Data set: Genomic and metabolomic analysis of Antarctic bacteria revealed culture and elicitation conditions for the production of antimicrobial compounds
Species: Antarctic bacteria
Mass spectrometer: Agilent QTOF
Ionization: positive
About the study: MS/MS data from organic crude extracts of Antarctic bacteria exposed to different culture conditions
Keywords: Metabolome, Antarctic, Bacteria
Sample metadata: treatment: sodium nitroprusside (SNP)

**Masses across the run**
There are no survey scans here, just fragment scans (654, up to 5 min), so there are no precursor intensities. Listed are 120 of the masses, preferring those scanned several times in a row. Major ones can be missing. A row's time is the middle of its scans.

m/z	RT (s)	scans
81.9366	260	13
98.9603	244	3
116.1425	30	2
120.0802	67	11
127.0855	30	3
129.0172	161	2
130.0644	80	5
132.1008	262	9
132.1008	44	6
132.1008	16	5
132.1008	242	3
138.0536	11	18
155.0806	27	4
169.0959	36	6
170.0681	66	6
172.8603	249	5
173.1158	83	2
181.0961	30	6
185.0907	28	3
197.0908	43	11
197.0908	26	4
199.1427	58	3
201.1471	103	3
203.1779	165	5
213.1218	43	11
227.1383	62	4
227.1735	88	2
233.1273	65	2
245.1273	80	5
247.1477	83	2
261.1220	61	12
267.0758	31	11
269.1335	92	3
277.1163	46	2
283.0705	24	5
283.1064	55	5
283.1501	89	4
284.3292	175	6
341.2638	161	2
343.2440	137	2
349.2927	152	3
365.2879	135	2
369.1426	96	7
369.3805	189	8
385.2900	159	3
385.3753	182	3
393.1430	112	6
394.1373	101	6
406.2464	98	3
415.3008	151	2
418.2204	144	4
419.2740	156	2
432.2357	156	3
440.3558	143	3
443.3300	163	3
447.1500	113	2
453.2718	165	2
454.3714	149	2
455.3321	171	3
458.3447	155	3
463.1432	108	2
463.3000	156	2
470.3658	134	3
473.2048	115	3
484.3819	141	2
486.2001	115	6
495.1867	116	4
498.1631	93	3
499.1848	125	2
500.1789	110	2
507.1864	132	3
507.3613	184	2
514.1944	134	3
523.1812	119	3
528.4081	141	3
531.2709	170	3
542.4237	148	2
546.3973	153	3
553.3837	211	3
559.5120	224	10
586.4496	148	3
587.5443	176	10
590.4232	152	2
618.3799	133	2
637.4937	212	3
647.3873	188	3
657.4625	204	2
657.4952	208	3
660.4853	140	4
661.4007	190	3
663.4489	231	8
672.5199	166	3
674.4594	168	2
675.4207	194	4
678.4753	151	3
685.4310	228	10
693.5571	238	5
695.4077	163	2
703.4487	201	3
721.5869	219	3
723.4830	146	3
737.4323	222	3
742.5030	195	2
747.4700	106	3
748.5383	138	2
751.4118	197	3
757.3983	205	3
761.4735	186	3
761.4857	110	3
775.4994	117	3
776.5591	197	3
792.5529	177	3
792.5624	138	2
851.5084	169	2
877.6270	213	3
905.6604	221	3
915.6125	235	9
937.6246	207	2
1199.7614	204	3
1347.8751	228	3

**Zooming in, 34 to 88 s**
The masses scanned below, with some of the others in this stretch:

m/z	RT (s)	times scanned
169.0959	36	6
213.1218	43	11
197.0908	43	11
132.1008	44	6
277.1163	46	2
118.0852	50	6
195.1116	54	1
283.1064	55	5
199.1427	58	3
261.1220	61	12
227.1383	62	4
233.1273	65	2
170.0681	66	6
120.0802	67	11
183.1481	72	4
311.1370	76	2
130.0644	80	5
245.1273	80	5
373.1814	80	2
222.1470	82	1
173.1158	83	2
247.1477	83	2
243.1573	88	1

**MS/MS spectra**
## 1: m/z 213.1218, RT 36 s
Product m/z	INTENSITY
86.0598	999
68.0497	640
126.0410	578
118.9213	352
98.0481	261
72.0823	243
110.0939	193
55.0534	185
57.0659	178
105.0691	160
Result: Fragment formulas: 105.0691 C8H9+, 86.0598 C4H8NO+, 68.0497 C4H6N+, 55.0534 C4H7+. Best ion formula, uncertain: C10H17N2O3+.
Candidates for C10H16N2O3 [M+H]+, with the chance of each: Butabarbital, CCC(C)C1(CC)C(=O)N=C(O)NC1=O (11%) | staphyloamide B, CC(C)C1NC(=O)C2(O)CCCN2C1=O (4%) | other (85%)

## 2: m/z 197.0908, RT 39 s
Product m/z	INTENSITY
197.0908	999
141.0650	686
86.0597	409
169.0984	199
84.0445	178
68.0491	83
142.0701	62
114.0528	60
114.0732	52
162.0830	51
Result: The ion is C9H13N2O3+. A better scan would help confirm this.

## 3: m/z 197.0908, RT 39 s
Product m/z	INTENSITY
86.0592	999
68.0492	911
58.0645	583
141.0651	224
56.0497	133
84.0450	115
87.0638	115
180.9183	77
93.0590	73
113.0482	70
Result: Assigned product ions: 86.0592 C4H8NO+, 68.0492 C4H6N+. Ion C9H13N2O3+, likely [M+H]+ of C9H12N2O3; structure open.
Candidates for C9H12N2O3 [M+H]+, with the chance of each: C=CCN1C(=O)N2CCCC2(O)C1=O (4%) | C=CCN1C(=O)C2CC(O)CN2C1=O (in silico) (3%) | C=CC1NC(=O)C2CC(O)CN2C1=O (in silico) (3%) | O=C1C2CC(O)CN2C(=O)N1C1CC1 (in silico) (3%) | other (87%)

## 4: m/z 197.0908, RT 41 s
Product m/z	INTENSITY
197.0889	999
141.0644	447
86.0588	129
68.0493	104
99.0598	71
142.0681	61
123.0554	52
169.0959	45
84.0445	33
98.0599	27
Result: Ranked ion formulas (unconfirmed): C9H13N2O3+ 0.83. The first would be C9H12N2O3 as [M+H]+. If C9H13N2O3+: fragment formulas: 141.0644 C6H9N2O2+, 123.0554 C6H7N2O+, 86.0588 C4H8NO+, 68.0493 C4H6N+. Precursor loses CO to 169.0959, C5H7NO3 to 68.0493.

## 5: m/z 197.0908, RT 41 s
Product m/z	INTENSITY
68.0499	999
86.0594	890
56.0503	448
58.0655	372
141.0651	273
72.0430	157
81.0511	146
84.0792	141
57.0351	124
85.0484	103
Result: Assigned ions: 86.0594 C4H8NO+, 68.0499 C4H6N+. Ion C9H13N2O3+, likely [M+H]+ of C9H12N2O3; structure open.
Candidates for C9H12N2O3 [M+H]+, with the chance of each: C=CCN1C(=O)N2CCCC2(O)C1=O (4%) | C=CCN1C(=O)C2CC(O)CN2C1=O (in silico) (3%) | C=CC1NC(=O)C2CC(O)CN2C1=O (in silico) (3%) | O=C1C2CC(O)CN2C(=O)N1C1CC1 (in silico) (3%) | other (87%)

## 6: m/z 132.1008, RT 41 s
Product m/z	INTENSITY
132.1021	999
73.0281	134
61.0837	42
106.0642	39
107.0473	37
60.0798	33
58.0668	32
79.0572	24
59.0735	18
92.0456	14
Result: The ion is C6H14NO2+. A better scan would help confirm this.

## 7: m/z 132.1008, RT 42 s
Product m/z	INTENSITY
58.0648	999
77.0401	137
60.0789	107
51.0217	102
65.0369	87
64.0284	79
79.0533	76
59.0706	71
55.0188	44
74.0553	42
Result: Assigned product ions: 58.0648 C3H8N+, 51.0217 C4H3+. Ion C6H14NO2+, likely [M+H]+ of C6H13NO2; structure open.
Candidates, with the chance of each: Alanine betaine, CC(C(=O)[O-])[N+](C)(C)C as [M+H]+ (29%) | (2-methoxy-2-oxoethyl)-trimethylazanium, COC(=O)C[N+](C)(C)C as [M]+ (7%) | Beta-alanine betaine, C[N+](C)(C)CCC(=O)[O-] as [M+H]+ (4%) | (3-hydroxy-2-oxopropyl)-trimethylazanium, C[N+](C)(C)CC(=O)CO as [M]+ (4%) | other (56%)

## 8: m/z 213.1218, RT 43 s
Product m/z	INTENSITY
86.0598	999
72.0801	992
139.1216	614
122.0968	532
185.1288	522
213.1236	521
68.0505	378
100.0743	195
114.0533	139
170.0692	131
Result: Assigned ions: 86.0598 C4H8NO+, 72.0801 C4H10N+. Ion C10H17N2O3+, likely [M+H]+ of C10H16N2O3; structure open. Likely class: Carboxylic acids and derivatives.
Candidates for C10H16N2O3 [M+H]+, with the chance of each: CC(C)C1NC(=O)C2CC(O)CN2C1=O (48%) | CC(C)C1NC(=O)C2C(O)CCN2C1=O (6%) | other (46%)

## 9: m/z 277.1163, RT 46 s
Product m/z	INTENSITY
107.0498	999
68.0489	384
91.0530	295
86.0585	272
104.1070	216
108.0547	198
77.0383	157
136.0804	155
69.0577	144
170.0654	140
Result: Peaks explained: 107.0498 C7H7O+, 68.0489 C4H6N+. [M+H]+ of C14H16N2O4; probably cyclo(3-Hydroxy-Pro-Tyr), O=C1NC(Cc2ccc(O)cc2)C(=O)N2CC(O)CC12 or a near isomer. Likely class: Carboxylic acids and derivatives.

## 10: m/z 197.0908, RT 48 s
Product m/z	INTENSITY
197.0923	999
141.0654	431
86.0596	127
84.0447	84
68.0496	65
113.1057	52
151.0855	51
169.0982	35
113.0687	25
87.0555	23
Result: Fragment formulas: 141.0654 C6H9N2O2+, 86.0596 C4H8NO+. The ion is C9H13N2O3+.
Candidates, with the chance of each: CC=C1NC(=O)C2CC(O)CN2C1=O as [M+H]+ (in silico) (11%) | O=C1NC(CCO)C(=O)N2CC(O)CC12 as [M+H-H2O]+ (5%) | other (84%)

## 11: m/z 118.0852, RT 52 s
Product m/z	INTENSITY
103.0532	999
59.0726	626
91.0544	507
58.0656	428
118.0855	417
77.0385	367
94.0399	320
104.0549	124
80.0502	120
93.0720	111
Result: The ion is C5H12NO2+. Much of the strong signal is not assigned to this ion.

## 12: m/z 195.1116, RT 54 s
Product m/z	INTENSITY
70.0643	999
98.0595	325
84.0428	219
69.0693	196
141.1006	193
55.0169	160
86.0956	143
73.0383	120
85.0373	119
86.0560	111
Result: Ion C10H15N2O2+, likely [M+H]+ of C10H14N2O2; structure open. A better scan would help confirm this.
Candidates for C10H14N2O2 [M+H]+, with the chance of each: O=C1C2CCCN2C(=O)C2CCCN12 (28%) | other (72%)

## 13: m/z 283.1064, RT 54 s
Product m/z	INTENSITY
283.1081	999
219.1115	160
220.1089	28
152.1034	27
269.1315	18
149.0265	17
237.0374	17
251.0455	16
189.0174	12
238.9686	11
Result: Best ion formula, uncertain: C16H15N2O3+. A better scan would help confirm this.

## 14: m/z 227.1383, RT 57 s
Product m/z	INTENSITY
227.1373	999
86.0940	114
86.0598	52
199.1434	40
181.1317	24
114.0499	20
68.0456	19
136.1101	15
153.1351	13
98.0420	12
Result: The ion is C11H19N2O3+. A better scan would help confirm this.

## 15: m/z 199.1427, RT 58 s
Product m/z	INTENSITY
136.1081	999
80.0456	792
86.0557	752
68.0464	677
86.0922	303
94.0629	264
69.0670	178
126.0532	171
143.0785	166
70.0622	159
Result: The ion is C10H19N2O2+. A better scan would help confirm this. Much of the strong signal is not assigned to this ion.

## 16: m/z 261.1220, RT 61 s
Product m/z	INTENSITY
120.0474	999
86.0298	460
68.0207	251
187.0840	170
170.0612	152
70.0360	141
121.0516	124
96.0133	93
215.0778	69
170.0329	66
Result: The ion is C14H17N2O3+. A better scan would help confirm this. Much of the strong signal is not assigned to this ion.

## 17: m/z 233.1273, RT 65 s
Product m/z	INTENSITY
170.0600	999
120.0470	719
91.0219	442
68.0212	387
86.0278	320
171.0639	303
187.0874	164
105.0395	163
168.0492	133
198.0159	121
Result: Best ion formula, uncertain: C11H18N2NaO2+. This ion alone may not settle the call. Much of the strong signal is not assigned to this ion.

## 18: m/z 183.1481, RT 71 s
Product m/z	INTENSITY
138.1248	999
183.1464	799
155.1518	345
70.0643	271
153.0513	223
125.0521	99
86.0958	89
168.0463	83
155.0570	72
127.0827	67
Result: Fragments with one fitting formula: 86.0958 C5H12N+, 70.0643 C4H8N+.

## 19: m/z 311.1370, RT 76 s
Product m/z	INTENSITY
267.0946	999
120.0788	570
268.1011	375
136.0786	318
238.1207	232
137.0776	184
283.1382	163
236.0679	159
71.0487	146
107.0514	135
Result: Best ion formula, uncertain: C18H19N2O3+. A better scan would help confirm this. Much of the strong signal is not assigned to this ion.

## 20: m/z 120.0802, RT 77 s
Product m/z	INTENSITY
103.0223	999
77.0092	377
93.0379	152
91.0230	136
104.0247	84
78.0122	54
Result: Best ion formula, uncertain: C8H10N+. Much of the strong signal is not assigned to this ion.

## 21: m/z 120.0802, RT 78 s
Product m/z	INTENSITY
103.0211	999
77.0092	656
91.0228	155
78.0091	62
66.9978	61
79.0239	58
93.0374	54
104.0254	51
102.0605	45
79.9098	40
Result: Best ion formula, uncertain: C8H10N+. A better scan would help confirm this. Much of the strong signal is not assigned to this ion.

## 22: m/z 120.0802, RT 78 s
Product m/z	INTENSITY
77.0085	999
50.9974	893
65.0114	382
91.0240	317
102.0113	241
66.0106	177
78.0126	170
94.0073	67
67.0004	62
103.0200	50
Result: Best ion formula, uncertain: C8H10N+. A better scan would help confirm this. Much of the strong signal is not assigned to this ion.

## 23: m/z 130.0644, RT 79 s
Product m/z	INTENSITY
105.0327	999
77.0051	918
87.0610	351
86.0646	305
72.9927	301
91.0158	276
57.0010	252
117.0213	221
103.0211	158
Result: Best ion formula, uncertain: C9H8N+. A better scan would help confirm this.

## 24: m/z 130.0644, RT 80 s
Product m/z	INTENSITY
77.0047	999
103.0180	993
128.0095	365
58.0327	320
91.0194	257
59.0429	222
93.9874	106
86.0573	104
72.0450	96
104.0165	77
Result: The ion is C9H8N+. A better scan would help confirm this.

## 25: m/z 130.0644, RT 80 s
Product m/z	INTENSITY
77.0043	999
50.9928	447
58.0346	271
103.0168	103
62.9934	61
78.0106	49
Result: Best ion formula, uncertain: C9H8N+. A better scan would help confirm this. Much of the strong signal is not assigned to this ion.

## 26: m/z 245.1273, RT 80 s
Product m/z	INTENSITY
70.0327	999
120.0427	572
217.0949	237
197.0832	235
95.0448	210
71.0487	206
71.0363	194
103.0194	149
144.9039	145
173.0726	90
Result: Best ion formula, uncertain: C14H17N2O2+. A better scan would help confirm this.

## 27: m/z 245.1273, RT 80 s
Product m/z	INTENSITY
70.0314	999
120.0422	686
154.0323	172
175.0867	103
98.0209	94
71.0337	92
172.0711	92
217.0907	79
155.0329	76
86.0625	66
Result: Best ion formula, uncertain: C14H17N2O2+. A better scan would help confirm this. Much of the strong signal is not assigned to this ion.

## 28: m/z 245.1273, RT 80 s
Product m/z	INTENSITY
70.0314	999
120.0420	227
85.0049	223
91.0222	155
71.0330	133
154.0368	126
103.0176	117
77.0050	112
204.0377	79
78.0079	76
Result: Best ion formula, uncertain: C14H17N2O2+. A better scan would help confirm this. Much of the strong signal is not assigned to this ion.

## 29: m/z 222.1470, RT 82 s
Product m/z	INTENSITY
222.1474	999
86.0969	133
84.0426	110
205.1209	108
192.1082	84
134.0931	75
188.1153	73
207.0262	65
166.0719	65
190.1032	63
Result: Ranked ion formulas (unconfirmed): C13H20NO2+ 0.47. Precursor loses NH3 to 205.1209. Fragments with one fitting formula: 86.0969 C5H12N+.

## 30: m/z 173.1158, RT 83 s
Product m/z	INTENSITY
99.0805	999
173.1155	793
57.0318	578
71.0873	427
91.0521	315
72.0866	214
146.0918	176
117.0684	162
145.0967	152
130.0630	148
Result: Peaks explained: 99.0805 C6H11O+, 57.0318 C3H5O+. Best ion formula, uncertain: C9H17O3+.

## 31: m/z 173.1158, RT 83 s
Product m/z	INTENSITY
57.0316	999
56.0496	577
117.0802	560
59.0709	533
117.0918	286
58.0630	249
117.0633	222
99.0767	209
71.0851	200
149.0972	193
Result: Fragments with one fitting formula: 117.0918 C6H13O2+, 71.0851 C5H11+.

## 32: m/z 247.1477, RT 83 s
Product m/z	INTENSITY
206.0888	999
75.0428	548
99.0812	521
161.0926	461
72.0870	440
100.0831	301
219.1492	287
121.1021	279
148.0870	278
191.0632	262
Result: Fragments with one fitting formula: 121.1021 C9H13+, 75.0428 C3H7O2+.

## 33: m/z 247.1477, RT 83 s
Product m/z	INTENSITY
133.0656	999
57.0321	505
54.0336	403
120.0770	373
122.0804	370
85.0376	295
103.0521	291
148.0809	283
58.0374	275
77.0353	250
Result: Fragments with one fitting formula: 57.0321 C3H5O+, 54.0336 C3H4N+.

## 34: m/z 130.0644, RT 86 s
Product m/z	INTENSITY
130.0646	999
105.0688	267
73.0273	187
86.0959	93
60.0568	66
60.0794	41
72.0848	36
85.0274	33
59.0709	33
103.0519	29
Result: The ion is C9H8N+. A better scan would help confirm this.

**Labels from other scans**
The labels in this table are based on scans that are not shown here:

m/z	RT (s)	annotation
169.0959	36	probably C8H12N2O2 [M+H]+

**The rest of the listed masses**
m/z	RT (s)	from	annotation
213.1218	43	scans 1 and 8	probably C10H16N2O3 [M+H]+
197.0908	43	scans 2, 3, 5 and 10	probably C9H12N2O3 [M+H]+
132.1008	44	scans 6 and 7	probably C6H13NO2 [M+H]+
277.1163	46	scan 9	likely cyclo(3-Hydroxy-Pro-Tyr) or an isomer, C14H16N2O4 [M+H]+
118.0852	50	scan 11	probably C5H12NO2+ (the spectrum may be mixed)
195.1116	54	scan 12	probably C10H14N2O2 [M+H]+
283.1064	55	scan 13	tentatively C16H15N2O3+
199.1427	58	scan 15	probably C10H19N2O2+ (the spectrum may be mixed)
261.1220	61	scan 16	probably C14H17N2O3+ (the spectrum may be mixed)
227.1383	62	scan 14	probably C11H19N2O3+
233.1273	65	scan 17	tentatively C11H18N2NaO2+ (the spectrum may be mixed)
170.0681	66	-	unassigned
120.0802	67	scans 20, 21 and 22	tentatively C8H10N+ (the spectrum may be mixed)
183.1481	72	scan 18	unassigned
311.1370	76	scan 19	tentatively C18H19N2O3+ (the spectrum may be mixed)
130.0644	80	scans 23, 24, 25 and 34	tentatively C9H8N+
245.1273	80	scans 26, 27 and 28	tentatively C14H17N2O2+
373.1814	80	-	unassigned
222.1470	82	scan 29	unassigned
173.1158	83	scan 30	tentatively C9H17O3+
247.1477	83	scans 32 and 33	unassigned
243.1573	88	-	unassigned